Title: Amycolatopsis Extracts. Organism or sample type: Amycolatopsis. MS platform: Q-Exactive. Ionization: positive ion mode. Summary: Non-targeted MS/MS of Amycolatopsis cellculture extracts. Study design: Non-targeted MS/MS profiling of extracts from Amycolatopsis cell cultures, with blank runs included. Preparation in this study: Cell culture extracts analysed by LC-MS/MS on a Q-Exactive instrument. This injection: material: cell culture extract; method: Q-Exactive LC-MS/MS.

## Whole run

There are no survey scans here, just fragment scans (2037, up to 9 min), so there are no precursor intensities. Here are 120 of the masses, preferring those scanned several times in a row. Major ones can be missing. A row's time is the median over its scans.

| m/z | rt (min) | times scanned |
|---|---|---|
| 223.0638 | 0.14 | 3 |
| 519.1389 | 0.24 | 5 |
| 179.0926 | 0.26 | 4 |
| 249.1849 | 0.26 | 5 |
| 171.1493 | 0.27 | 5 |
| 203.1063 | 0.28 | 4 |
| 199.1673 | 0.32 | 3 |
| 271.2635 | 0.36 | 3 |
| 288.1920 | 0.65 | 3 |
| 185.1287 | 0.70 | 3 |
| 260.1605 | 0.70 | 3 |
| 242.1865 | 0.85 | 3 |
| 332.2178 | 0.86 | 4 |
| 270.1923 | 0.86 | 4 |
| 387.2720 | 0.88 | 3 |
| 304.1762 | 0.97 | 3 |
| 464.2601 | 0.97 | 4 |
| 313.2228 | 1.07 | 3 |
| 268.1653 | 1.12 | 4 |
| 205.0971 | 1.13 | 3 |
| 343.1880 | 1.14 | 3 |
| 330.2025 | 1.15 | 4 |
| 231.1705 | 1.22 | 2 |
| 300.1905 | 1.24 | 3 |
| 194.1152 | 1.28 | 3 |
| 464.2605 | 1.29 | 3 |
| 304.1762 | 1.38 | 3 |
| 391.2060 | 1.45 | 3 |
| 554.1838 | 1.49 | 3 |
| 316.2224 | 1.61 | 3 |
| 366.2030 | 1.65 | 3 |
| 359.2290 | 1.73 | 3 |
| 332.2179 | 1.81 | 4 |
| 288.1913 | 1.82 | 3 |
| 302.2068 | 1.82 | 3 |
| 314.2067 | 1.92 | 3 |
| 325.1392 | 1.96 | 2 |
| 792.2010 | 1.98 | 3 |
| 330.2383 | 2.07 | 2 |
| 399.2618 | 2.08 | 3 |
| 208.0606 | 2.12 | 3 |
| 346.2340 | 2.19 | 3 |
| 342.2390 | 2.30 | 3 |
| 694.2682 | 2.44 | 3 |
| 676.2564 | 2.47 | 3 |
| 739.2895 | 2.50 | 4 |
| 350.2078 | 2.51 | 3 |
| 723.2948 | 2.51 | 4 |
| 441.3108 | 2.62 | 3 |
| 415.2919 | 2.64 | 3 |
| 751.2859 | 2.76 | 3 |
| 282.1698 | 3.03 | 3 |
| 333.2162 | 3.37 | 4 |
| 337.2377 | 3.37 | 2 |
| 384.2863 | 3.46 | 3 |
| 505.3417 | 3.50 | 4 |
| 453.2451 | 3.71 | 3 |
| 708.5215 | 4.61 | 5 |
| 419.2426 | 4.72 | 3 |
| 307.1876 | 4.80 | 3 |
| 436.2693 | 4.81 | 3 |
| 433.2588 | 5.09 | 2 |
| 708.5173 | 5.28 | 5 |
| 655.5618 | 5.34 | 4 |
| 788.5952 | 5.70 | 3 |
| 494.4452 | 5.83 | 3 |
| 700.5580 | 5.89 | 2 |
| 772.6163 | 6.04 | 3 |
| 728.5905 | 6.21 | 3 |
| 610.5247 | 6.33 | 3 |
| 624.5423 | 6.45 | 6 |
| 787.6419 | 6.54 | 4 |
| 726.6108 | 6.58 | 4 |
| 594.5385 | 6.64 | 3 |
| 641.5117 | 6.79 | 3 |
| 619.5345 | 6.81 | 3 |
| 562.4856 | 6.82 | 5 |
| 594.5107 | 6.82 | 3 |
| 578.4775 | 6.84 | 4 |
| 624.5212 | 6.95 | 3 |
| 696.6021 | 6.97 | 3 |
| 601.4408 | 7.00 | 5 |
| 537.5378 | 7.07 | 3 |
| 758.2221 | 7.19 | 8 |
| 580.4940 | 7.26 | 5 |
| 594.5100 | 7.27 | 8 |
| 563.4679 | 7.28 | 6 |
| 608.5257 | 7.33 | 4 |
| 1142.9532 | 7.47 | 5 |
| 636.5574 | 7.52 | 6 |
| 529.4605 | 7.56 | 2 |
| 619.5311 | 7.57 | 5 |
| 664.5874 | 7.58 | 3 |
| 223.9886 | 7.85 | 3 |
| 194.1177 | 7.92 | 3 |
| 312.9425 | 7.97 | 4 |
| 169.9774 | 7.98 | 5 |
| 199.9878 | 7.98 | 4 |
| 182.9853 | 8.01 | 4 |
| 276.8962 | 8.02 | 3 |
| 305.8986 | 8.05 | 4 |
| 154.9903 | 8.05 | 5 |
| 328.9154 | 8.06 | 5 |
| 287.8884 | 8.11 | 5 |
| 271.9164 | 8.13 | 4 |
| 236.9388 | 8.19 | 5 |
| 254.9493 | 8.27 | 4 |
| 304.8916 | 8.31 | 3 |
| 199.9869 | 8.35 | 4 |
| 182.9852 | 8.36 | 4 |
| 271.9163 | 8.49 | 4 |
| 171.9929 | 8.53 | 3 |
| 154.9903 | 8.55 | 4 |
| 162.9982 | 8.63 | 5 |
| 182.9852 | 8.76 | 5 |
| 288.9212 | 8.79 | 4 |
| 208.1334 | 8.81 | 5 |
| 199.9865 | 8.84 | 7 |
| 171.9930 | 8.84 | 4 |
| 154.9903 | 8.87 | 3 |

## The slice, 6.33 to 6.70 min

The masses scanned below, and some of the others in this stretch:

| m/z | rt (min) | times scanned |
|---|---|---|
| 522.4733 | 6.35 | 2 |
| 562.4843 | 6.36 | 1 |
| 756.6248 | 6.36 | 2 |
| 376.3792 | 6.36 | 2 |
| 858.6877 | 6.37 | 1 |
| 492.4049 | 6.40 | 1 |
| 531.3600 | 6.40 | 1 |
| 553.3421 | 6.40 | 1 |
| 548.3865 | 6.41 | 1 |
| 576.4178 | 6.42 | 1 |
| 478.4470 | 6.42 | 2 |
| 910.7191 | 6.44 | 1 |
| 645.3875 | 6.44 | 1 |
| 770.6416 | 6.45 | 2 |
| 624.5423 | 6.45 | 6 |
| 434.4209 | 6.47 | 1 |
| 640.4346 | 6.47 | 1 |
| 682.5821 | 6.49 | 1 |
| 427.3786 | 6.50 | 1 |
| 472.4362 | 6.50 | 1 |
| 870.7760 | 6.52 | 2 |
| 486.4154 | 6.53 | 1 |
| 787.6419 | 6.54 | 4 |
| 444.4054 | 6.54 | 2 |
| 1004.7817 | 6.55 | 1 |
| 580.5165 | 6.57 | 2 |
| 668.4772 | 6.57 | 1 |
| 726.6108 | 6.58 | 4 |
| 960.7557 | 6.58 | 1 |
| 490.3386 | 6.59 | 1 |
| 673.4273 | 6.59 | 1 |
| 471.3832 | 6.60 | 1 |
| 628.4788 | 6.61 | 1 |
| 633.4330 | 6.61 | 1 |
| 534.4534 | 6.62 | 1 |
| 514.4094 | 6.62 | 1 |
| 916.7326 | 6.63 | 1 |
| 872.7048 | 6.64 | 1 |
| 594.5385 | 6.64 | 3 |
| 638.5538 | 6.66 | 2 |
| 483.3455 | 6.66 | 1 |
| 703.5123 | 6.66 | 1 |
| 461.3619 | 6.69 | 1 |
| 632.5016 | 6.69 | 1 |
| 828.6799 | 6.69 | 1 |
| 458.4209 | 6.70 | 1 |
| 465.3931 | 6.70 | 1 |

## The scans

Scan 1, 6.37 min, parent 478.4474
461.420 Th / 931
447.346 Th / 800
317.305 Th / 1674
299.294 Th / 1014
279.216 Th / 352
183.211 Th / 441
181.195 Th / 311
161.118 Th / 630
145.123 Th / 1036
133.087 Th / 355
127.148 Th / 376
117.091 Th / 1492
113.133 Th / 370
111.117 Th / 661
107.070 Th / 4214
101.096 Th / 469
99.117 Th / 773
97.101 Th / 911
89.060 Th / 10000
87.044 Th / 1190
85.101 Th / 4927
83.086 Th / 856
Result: C27H60NO5+; most likely C27H56O5 as [M+NH4]+. No structure assigned. Estimated probability 0.98.
Assigned peaks: 461.420: C27H57O5+ loss of NH3 | 317.305: C19H41O3+ loss of C8H19NO2 | 183.211: C13H27+ | 161.118: C8H17O3+ | 145.123: C8H17O2+ | 117.091: C6H13O2+ | 111.117: C8H15+ | 107.070: C4H11O3+ | 101.096: C6H13O+ | 99.117: C7H15+ | 97.101: C7H13+ | 87.044: C4H7O2+ | 85.101: C6H13+ | 83.086: C6H11+

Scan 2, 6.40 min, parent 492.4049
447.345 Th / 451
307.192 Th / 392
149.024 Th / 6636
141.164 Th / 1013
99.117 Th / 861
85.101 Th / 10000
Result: C30H54NO4+; most likely C30H50O4 as [M+NH4]+. No structure assigned. Estimated probability 0.94. Likely class: Benzene and substituted derivatives.
Assigned peaks: 149.024: C8H5O3+ | 141.164: C10H21+ | 99.117: C7H15+ | 85.101: C6H13+
Structure candidates for C30H50O4 [M+NH4]+, most likely first: Diundecyl phthalate, CCCCCCCCCCCOC(=O)c1ccccc1C(=O)OCCCCCCCCCCC, p=4% | bis(9-methyldecyl) benzene-1,4-dicarboxylate, CC(C)CCCCCCCCOC(=O)c1ccc(C(=O)OCCCCCCCCC(C)C)cc1, p=3% | CCCCCCCCCCCCOC(=O)c1ccc(C(=O)OCCCCCCCCCC)cc1 (in silico), p=3% | other, p=90%

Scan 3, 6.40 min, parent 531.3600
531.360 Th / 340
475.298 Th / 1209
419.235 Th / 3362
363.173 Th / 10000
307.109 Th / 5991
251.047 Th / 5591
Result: C32H52O4P+; most likely C32H51O4P as [M+H]+. No structure assigned. Estimated probability 0.97. Likely class: Organic phosphoric acids and derivatives.
Assigned peaks: 531.360: C32H52O4P+ (precursor) | 475.298: C28H44O4P+ loss of C4H8 | 419.235: C24H36O4P+ loss of C8H16 | 363.173: C20H28O4P+ loss of C12H24 | 307.109: C16H20O4P+ | 251.047: C12H12O4P+
Structure candidates for C32H51O4P [M+H]+, most likely first: CCCCOP(=O)(Oc1ccc(C(C)(C)C)cc1C(C)(C)C)Oc1ccc(C(C)(C)C)cc1C(C)(C)C (in silico), p=16% | other, p=84%

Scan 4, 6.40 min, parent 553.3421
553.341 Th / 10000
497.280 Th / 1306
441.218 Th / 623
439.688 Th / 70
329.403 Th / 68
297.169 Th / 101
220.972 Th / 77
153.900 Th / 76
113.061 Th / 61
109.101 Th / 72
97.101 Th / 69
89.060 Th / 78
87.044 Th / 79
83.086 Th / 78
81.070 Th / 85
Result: Comes out with scan 3, and the two masses fit one molecule, C32H51O4P, as [M+H]+ there and [M+Na]+ here. That would make the ion C32H51NaO4P+.
Assigned peaks: 553.341: C32H51NaO4P+ (precursor) | 497.280: C28H43NaO4P+ loss of C4H8 | 441.218: C24H35NaO4P+ loss of C8H16 | 109.101: C8H13+ | 97.101: C7H13+ | 83.086: C6H11+ | 81.070: C6H9+

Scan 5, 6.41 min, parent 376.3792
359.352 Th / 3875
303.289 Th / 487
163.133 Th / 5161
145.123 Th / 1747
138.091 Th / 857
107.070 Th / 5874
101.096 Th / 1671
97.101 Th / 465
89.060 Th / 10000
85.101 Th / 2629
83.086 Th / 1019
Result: C22H50NO3+; most likely C22H46O3 as [M+NH4]+. No structure assigned. Estimated probability 0.95. Likely class: Organooxygen compounds.
Assigned peaks: 359.352: C22H47O3+ loss of NH3 | 303.289: C18H39O3+ loss of C4H11N | 163.133: C8H19O3+ | 145.123: C8H17O2+ | 107.070: C4H11O3+ | 101.096: C6H13O+ | 97.101: C7H13+ | 85.101: C6H13+ | 83.086: C6H11+
Structure candidates for C22H46O3 [M+NH4]+, most likely first: CCCCCCCCCCCCCCOCCOCCOCCCC (in silico), p=19% | 2-(2-octadecoxyethoxy)ethanol, CCCCCCCCCCCCCCCCCCOCCOCCO, p=11% | other, p=70%

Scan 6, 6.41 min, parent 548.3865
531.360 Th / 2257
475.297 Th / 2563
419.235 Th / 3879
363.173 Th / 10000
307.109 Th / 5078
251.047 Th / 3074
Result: Appears at about the same time as scan 3, and the two masses fit one molecule, C32H51O4P, as [M+H]+ there and [M+NH4]+ here. The ion is then C32H55NO4P+.
Assigned peaks: 531.360: C32H52O4P+ loss of NH3 | 475.297: C28H44O4P+ loss of C4H11N | 419.235: C24H36O4P+ loss of C8H19N | 363.173: C20H28O4P+ loss of C12H27N | 307.109: C16H20O4P+ | 251.047: C12H12O4P+
Structure candidates for C32H51O4P [M+NH4]+, most likely first: CCCCOP(=O)(Oc1ccc(C(C)(C)C)cc1C(C)(C)C)Oc1ccc(C(C)(C)C)cc1C(C)(C)C (in silico), p=13% | other, p=87%

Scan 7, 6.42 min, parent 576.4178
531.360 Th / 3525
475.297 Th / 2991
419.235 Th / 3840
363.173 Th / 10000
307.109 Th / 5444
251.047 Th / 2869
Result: Formula only (level 4): ion C34H59NO4P+; adduct uncertain.
Assigned peaks: 531.360: C32H52O4P+ loss of C2H7N | 475.297: C28H44O4P+ loss of C6H15N | 419.235: C24H36O4P+ loss of C10H23N | 363.173: C20H28O4P+ | 307.109: C16H20O4P+ | 251.047: C12H12O4P+

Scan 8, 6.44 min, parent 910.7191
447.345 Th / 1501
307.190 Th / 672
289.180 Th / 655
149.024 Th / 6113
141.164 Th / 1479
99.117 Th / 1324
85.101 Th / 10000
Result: By mass alone: 141.164 C10H21+, 99.117 C7H15+, 85.101 C6H13+. Formula: undetermined. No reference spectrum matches.

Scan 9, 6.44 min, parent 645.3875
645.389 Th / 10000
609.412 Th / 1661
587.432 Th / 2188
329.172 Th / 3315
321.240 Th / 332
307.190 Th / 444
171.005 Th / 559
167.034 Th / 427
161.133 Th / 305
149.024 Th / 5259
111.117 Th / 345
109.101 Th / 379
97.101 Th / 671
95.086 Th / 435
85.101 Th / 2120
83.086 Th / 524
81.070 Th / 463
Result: Mass differences fit HCl to 609.412. By mass alone: 161.133 C12H17+, 111.117 C8H15+, 109.101 C8H13+, 97.101 C7H13+, 95.086 C7H11+, 85.101 C6H13+, 83.086 C6H11+, 81.070 C6H9+. Formula: undetermined. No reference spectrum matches.

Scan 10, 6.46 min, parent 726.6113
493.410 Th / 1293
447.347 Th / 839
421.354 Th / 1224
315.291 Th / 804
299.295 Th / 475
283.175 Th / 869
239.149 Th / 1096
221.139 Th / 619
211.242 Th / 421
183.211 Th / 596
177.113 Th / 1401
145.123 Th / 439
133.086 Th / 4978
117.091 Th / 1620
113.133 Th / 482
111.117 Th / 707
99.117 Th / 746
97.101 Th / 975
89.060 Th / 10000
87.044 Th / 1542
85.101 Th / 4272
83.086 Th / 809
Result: By mass alone: 133.086 C6H13O3+, 117.091 C6H13O2+, 111.117 C8H15+, 99.117 C7H15+, 97.101 C7H13+, 89.060 C4H9O2+, 87.044 C4H7O2+, 85.101 C6H13+, 83.086 C6H11+. Commonly read as 133.086 (polyethylene glycol unit), 89.060 (polyethylene glycol unit), though other structures fit. Formula: undetermined. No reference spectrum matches.

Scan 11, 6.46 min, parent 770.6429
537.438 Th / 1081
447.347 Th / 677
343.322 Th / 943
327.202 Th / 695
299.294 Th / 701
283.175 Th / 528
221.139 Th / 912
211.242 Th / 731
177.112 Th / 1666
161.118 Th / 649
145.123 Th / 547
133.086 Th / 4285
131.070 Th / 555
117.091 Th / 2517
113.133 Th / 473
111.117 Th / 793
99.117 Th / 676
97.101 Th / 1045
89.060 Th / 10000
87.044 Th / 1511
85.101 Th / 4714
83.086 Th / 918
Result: By mass alone: 161.118 C8H17O3+, 145.123 C8H17O2+, 133.086 C6H13O3+, 131.070 C6H11O3+, 117.091 C6H13O2+, 111.117 C8H15+, 99.117 C7H15+, 97.101 C7H13+, 89.060 C4H9O2+, 87.044 C4H7O2+, 85.101 C6H13+, 83.086 C6H11+. Commonly read as 133.086 (polyethylene glycol unit), 89.060 (polyethylene glycol unit), though other structures fit. Formula: undetermined. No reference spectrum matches.

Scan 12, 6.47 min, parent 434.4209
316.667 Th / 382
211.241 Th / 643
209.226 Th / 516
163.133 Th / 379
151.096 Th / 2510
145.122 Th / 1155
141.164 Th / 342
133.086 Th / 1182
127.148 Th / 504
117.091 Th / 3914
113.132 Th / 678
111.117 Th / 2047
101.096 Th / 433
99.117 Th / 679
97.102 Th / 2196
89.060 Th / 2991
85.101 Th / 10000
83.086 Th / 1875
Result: C25H56NO4+; most likely C25H52O4 as [M+NH4]+. No structure assigned. Estimated probability 0.92.
Assigned peaks: 211.241: C15H31+ | 209.226: C15H29+ | 151.096: C6H15O4+ | 145.122: C8H17O2+ | 127.148: C9H19+ | 117.091: C6H13O2+ | 113.132: C8H17+ | 111.117: C8H15+ | 101.096: C6H13O+ | 99.117: C7H15+ | 97.102: C7H13+ | 85.101: C6H13+ | 83.086: C6H11+
Structure candidates for C25H52O4 [M+NH4]+, most likely first: 1-[1-(1-hexadecoxypropan-2-yloxy)propan-2-yloxy]propan-2-ol, CCCCCCCCCCCCCCCCOCC(C)OCC(C)OCC(C)O, p=40% | 2-[2-(2-hexadecoxypropoxy)propoxy]propan-1-ol, CCCCCCCCCCCCCCCCOC(C)COC(C)COC(C)CO, p=6% | other, p=54%

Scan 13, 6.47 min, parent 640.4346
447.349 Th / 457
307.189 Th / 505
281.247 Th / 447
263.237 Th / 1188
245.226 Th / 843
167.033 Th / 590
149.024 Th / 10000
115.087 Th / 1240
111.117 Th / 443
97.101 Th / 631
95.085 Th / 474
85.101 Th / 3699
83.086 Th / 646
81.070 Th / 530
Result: By mass alone: 115.087 C5H11N2O+, 97.101 C7H13+, 85.101 C6H13+, 83.086 C6H11+, 81.070 C6H9+. Formula: undetermined. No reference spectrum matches.

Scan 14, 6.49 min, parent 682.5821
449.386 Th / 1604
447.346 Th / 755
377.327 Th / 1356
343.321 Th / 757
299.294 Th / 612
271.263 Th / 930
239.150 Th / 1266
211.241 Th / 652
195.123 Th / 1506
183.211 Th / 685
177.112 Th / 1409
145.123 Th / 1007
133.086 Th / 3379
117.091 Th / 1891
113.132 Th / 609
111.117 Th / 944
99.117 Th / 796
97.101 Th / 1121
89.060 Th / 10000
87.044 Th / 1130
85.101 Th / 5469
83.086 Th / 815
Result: [M+NH4]+ of C37H76O9; a weak lead is CCCCCCCCCCCCCCCCOCCOCCOCCOCCOCCOCCOCCOCCOCCCCC or something close to it. Estimated probability 0.51.
Assigned peaks: 449.386: C25H53O6+ | 377.327: C21H45O5+ | 343.321: C21H43O3+ | 299.294: C19H39O2+ | 271.263: C17H35O2+ | 239.150: C10H23O6+ | 211.241: C15H31+ | 195.123: C8H19O5+ | 183.211: C13H27+ | 145.123: C8H17O2+ | 117.091: C6H13O2+ | 113.132: C8H17+ | 111.117: C8H15+ | 99.117: C7H15+ | 97.101: C7H13+ | 87.044: C4H7O2+ | 85.101: C6H13+ | 83.086: C6H11+

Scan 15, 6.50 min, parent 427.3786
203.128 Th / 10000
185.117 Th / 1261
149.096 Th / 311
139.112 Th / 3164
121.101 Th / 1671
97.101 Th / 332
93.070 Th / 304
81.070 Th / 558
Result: C26H51O4+; most likely C26H50O4 as [M+H]+. No structure assigned. Estimated probability 0.99. Likely class: Fatty Acyls.
Assigned peaks: 203.128: C10H19O4+ | 185.117: C10H17O3+ | 139.112: C9H15O+ | 121.101: C9H13+ | 81.070: C6H9+
Structure candidates for C26H50O4 [M+H]+, most likely first: bis (2ethylhexyl) sebacate, CCCCC(CC)COC(=O)CCCCCCCCC(=O)OCC(CC)CCCC, p=23% | Dioctyl sebacate, CCCCCCCCOC(=O)CCCCCCCCC(=O)OCCCCCCCC, p=9% | 10-O-(2-ethylhexyl) 1-O-octyl decanedioate, CCCCCCCCOC(=O)CCCCCCCCC(=O)OCC(CC)CCCC, p=5% | bis(6-methylheptyl) decanedioate, CC(C)CCCCCOC(=O)CCCCCCCCC(=O)OCCCCCC(C)C, p=4% | other, p=59%

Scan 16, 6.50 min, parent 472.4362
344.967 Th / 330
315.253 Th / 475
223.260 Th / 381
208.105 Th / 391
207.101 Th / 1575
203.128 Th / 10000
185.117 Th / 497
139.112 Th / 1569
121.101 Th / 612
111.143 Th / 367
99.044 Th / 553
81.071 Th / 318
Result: The ion is C28H58NO4+. Estimated probability 0.99. Likely class: Fatty Acyls.
Assigned peaks: 315.253: C18H35O4+ loss of C10H23N | 203.128: C10H19O4+ | 185.117: C10H17O3+ | 139.112: C9H15O+ | 121.101: C9H13+ | 99.044: C5H7O2+

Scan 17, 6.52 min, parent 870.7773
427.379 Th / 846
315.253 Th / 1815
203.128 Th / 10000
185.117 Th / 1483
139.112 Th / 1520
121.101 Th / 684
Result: Appears at about the same time as scan 15, and together they fit one molecule, C26H50O4, as [M+H]+ there and [2M+NH4]+ here. So this ion is probably C52H104NO8+.
Assigned peaks: 427.379: C26H51O4+ | 315.253: C18H35O4+ | 203.128: C10H19O4+ | 185.117: C10H17O3+ | 139.112: C9H15O+ | 121.101: C9H13+

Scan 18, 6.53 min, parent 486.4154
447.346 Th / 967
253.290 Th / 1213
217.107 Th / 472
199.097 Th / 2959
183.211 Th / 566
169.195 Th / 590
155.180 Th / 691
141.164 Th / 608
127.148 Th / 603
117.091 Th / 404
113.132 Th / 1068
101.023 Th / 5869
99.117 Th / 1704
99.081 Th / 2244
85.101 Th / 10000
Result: The ion is C28H56NO5+. Estimated probability 1.00.
Assigned peaks: 253.290: C18H37+ | 217.107: C10H17O5+ | 199.097: C10H15O4+ | 183.211: C13H27+ | 169.195: C12H25+ | 155.180: C11H23+ | 141.164: C10H21+ | 127.148: C9H19+ | 117.091: C6H13O2+ | 113.132: C8H17+ | 101.023: C4H5O3+ | 99.117: C7H15+ | 99.081: C6H11O+ | 85.101: C6H13+

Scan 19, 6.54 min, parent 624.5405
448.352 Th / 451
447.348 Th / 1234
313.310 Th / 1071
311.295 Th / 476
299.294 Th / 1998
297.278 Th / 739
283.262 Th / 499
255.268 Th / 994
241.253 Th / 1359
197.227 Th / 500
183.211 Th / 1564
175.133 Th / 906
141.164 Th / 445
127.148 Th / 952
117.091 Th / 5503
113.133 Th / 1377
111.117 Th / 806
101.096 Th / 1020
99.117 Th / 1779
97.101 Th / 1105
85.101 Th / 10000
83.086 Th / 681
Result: C34H74NO8+; most likely C34H70O8 as [M+NH4]+. No structure assigned. Estimated probability 0.95.
Assigned peaks: 313.310: C20H41O2+ | 311.295: C20H39O2+ | 299.294: C19H39O2+ | 297.278: C19H37O2+ | 283.262: C18H35O2+ | 255.268: C17H35O+ | 241.253: C16H33O+ | 197.227: C14H29+ | 183.211: C13H27+ | 175.133: C9H19O3+ | 141.164: C10H21+ | 127.148: C9H19+ | 117.091: C6H13O2+ | 113.133: C8H17+ | 111.117: C8H15+ | 101.096: C6H13O+ | 99.117: C7H15+ | 97.101: C7H13+ | 85.101: C6H13+ | 83.086: C6H11+
Structure candidates for C34H70O8 [M+NH4]+, most likely first: CCCCCCCCCCCCCOCC(C)OCC(C)OCC(C)OCC(C)OCC(C)OCC(C)OCC(C)O (in silico), p=21% | other, p=79%

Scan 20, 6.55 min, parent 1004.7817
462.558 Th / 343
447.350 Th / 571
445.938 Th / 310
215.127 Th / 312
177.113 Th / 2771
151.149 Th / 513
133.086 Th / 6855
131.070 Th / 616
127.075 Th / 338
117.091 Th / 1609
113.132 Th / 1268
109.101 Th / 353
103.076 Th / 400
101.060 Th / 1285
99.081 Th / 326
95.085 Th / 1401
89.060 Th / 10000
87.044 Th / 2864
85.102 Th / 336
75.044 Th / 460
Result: By mass alone: 151.149 C11H19+, 133.086 C6H13O3+, 131.070 C6H11O3+, 117.091 C6H13O2+, 113.132 C8H17+, 101.060 C5H9O2+, 95.085 C7H11+, 89.060 C4H9O2+, 87.044 C4H7O2+. Commonly read as 133.086 (polyethylene glycol unit), 89.060 (polyethylene glycol unit), though other structures fit. Formula: undetermined. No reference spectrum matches.

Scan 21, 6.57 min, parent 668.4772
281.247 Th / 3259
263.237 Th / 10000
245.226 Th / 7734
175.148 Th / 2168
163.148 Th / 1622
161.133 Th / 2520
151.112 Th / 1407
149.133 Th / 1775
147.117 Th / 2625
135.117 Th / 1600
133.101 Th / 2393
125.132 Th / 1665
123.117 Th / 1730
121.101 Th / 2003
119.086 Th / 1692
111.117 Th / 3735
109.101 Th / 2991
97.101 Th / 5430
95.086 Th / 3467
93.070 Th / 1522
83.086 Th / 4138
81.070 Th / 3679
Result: By mass alone: 163.148 C12H19+, 161.133 C12H17+, 151.112 C10H15O+, 149.133 C11H17+, 147.117 C11H15+, 135.117 C10H15+, 133.101 C10H13+, 125.132 C9H17+, 123.117 C9H15+, 121.101 C9H13+, 119.086 C9H11+, 111.117 C8H15+, 109.101 C8H13+, 97.101 C7H13+, 95.086 C7H11+, 93.070 C7H9+, 83.086 C6H11+, 81.070 C6H9+. Formula: undetermined. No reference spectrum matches.

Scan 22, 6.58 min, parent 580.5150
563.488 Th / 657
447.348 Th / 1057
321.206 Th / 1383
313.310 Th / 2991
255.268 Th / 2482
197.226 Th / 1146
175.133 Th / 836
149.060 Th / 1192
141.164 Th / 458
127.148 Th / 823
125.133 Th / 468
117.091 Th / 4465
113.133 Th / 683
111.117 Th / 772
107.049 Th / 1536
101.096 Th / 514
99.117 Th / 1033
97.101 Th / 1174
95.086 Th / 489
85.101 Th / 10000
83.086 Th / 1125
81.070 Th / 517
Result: C32H70NO7+; most likely C32H66O7 as [M+NH4]+. No structure assigned. Estimated probability 0.90. Likely class: Organooxygen compounds.
Assigned peaks: 563.488: C32H67O7+ loss of NH3 | 313.310: C20H41O2+ | 255.268: C17H35O+ | 197.226: C14H29+ | 175.133: C9H19O3+ | 149.060: C9H9O2+ | 141.164: C10H21+ | 127.148: C9H19+ | 125.133: C9H17+ | 117.091: C6H13O2+ | 113.133: C8H17+ | 111.117: C8H15+ | 107.049: C7H7O+ | 101.096: C6H13O+ | 99.117: C7H15+ | 97.101: C7H13+ | 95.086: C7H11+ | 85.101: C6H13+ | 83.086: C6H11+ | 81.070: C6H9+
Structure candidates for C32H66O7 [M+NH4]+, most likely first: CCCCCCCCCCCCCCOCC(C)OCC(C)OCC(C)OCC(C)OCC(C)OCC(C)O (in silico), p=19% | other, p=81%

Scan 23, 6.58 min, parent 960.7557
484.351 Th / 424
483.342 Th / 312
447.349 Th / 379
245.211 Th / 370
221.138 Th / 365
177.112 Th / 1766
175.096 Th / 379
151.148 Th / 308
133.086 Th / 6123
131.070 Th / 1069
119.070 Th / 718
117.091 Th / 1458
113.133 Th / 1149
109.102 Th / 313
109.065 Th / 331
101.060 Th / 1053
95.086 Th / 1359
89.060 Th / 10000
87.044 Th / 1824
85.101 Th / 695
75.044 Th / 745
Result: By mass alone: 133.086 C6H13O3+, 131.070 C6H11O3+, 119.070 C5H11O3+, 117.091 C6H13O2+, 113.133 C8H17+, 101.060 C5H9O2+, 95.086 C7H11+, 89.060 C4H9O2+, 87.044 C4H7O2+, 85.101 C6H13+, 75.044 C3H7O2+. Commonly read as 133.086 (polyethylene glycol unit), 89.060 (polyethylene glycol unit), though other structures fit. Formula: undetermined. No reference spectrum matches.

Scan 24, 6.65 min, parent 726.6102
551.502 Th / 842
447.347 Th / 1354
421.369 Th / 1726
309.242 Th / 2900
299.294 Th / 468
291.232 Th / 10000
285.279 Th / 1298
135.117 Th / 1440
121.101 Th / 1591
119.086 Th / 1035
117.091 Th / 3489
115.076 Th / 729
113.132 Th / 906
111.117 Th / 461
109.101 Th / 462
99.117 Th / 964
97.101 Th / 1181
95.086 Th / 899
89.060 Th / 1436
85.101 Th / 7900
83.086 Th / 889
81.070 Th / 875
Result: C39H84NO10+; most likely C39H80O10 as [M+NH4]+. No structure assigned. Estimated probability 0.86. Likely class: Organooxygen compounds. This scan alone may not settle the call.
Assigned peaks: 309.242: C19H33O3+ | 299.294: C19H39O2+ | 291.232: C19H31O2+ | 285.279: C18H37O2+ | 135.117: C10H15+ | 121.101: C9H13+ | 119.086: C9H11+ | 117.091: C6H13O2+ | 115.076: C6H11O2+ | 113.132: C8H17+ | 111.117: C8H15+ | 109.101: C8H13+ | 99.117: C7H15+ | 97.101: C7H13+ | 95.086: C7H11+ | 85.101: C6H13+ | 83.086: C6H11+ | 81.070: C6H9+

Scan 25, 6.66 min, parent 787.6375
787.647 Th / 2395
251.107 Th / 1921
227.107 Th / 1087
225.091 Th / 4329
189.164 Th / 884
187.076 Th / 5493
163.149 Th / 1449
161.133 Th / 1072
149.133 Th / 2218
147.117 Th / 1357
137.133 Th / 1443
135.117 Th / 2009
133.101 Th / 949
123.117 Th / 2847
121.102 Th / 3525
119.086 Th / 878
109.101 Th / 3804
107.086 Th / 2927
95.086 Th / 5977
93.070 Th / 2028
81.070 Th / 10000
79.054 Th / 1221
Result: C56H83O2+; most likely C56H82O2 as [M+H]+. No structure assigned. Estimated probability 0.82. Likely class: Prenol lipids.
Assigned peaks: 787.647: C56H83O2+ (precursor) | 251.107: C17H15O2+ | 227.107: C15H15O2+ | 225.091: C15H13O2+ | 189.164: C14H21+ | 187.076: C12H11O2+ | 163.149: C12H19+ | 161.133: C12H17+ | 149.133: C11H17+ | 147.117: C11H15+ | 137.133: C10H17+ | 135.117: C10H15+ | 133.101: C10H13+ | 123.117: C9H15+ | 121.102: C9H13+ | 119.086: C9H11+ | 109.101: C8H13+ | 107.086: C8H11+ | 95.086: C7H11+ | 93.070: C7H9+ | 81.070: C6H9+ | 79.054: C6H7+
Structure candidates for C56H82O2 [M+H]+, most likely first: beta-dihydromenaquinone-9, CC(C)=CCCC(C)=CCCC(C)=CCCC(C)=CCCC(C)=CCCC(C)=CCCC(C)=CCCC(C)CCCC(C)=CCC1=C(C)C(=O)c2ccccc2C1=O, p=16% | other, p=84%

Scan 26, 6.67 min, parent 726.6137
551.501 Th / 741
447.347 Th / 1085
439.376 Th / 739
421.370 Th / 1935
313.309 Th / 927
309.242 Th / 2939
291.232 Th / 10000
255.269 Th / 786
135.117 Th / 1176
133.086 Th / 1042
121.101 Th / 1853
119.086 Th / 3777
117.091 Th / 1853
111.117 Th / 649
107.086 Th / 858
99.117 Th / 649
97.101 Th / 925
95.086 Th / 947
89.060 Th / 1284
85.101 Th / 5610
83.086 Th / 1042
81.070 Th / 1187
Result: By mass alone: 135.117 C10H15+, 133.086 C6H13O3+, 121.101 C9H13+, 119.086 C9H11+, 117.091 C6H13O2+, 111.117 C8H15+, 107.086 C8H11+, 99.117 C7H15+, 97.101 C7H13+, 95.086 C7H11+, 89.060 C4H9O2+, 85.101 C6H13+, 83.086 C6H11+, 81.070 C6H9+. Formula: undetermined. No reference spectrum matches.

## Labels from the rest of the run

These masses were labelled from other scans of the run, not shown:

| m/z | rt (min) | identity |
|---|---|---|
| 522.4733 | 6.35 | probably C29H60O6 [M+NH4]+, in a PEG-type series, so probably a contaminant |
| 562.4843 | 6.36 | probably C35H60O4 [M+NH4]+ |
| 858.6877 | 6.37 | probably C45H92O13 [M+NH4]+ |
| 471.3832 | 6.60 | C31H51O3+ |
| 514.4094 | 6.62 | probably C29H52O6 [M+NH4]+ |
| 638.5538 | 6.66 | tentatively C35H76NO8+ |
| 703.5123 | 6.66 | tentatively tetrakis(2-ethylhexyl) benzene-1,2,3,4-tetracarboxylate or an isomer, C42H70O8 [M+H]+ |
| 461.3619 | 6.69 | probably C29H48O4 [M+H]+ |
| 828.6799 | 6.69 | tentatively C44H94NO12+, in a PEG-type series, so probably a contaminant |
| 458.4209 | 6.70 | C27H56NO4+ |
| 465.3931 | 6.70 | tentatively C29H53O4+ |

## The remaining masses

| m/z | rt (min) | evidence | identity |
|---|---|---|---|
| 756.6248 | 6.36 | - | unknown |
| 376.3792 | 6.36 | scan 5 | probably C22H46O3 [M+NH4]+, in a PEG-type series, so probably a contaminant |
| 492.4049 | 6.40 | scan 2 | probably C30H50O4 [M+NH4]+ |
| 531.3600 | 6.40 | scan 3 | probably C32H51O4P [M+H]+ |
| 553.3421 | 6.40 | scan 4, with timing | probably [M+Na]+ of the molecule that gives 531.3600 (C32H51O4P) |
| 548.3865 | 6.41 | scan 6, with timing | probably [M+NH4]+ of the molecule that gives 531.3600 (C32H51O4P) |
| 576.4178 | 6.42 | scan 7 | C34H59NO4P+ |
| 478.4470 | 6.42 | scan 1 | probably C27H56O5 [M+NH4]+, in a PEG-type series, so probably a contaminant |
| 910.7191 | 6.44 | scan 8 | unknown |
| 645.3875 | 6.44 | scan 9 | unknown |
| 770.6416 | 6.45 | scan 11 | unknown |
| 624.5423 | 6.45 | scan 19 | probably C34H70O8 [M+NH4]+, in a PEG-type series, so probably a contaminant |
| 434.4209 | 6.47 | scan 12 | probably C25H52O4 [M+NH4]+, in a PEG-type series, so probably a contaminant |
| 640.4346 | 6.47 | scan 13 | unknown |
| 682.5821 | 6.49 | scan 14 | tentatively CCCCCCCCCCCCCCCCOCCOCCOCCOCCOCCOCCOCCOCCOCCCCC or an isomer, C37H76O9 [M+NH4]+, usually a lab contaminant |
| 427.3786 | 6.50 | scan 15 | probably C26H50O4 [M+H]+ |
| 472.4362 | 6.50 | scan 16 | C28H58NO4+ |
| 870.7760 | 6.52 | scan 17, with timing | probably [2M+NH4]+ of the molecule that gives 427.3786 (C26H50O4) |
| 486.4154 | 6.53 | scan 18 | C28H56NO5+ |
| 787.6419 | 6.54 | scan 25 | probably C56H82O2 [M+H]+ |
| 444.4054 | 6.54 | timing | probably [M+NH4]+ of the molecule that gives 427.3786 (C26H50O4) |
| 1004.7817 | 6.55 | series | likely an ethoxylated polymer, in a series with steps of C2H4O |
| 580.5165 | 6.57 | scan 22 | probably C32H66O7 [M+NH4]+, in a PEG-type series, so probably a contaminant |
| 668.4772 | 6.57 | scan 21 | unknown |
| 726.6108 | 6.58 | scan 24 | probably C39H80O10 [M+NH4]+ |
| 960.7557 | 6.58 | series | likely an ethoxylated polymer, in a series with steps of C2H4O |
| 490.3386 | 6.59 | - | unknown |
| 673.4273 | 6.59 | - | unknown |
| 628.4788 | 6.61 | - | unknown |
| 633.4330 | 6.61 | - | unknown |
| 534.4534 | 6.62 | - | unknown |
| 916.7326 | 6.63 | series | likely an ethoxylated polymer, in a series with steps of C2H4O |
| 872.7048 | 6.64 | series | likely an ethoxylated polymer, in a series with steps of C2H4O |
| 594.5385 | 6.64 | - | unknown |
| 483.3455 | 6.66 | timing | probably [M+Na]+ of the molecule that gives 461.3619 (C29H48O4) |
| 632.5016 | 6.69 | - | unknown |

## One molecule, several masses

- At 6.40 min, 3 masses probably come from one molecule, C32H51O4P: 531.3600 [M+H]+, 553.3421 [M+Na]+ and 548.3865 [M+NH4]+.
- At 6.50 min, 3 masses probably come from one molecule, C26H50O4: 427.3786 [M+H]+, 444.4054 [M+NH4]+ and 870.7760 [2M+NH4]+.
- At 6.69 min, 2 masses probably come from one molecule, C29H48O4: 461.3619 [M+H]+ and 483.3455 [M+Na]+.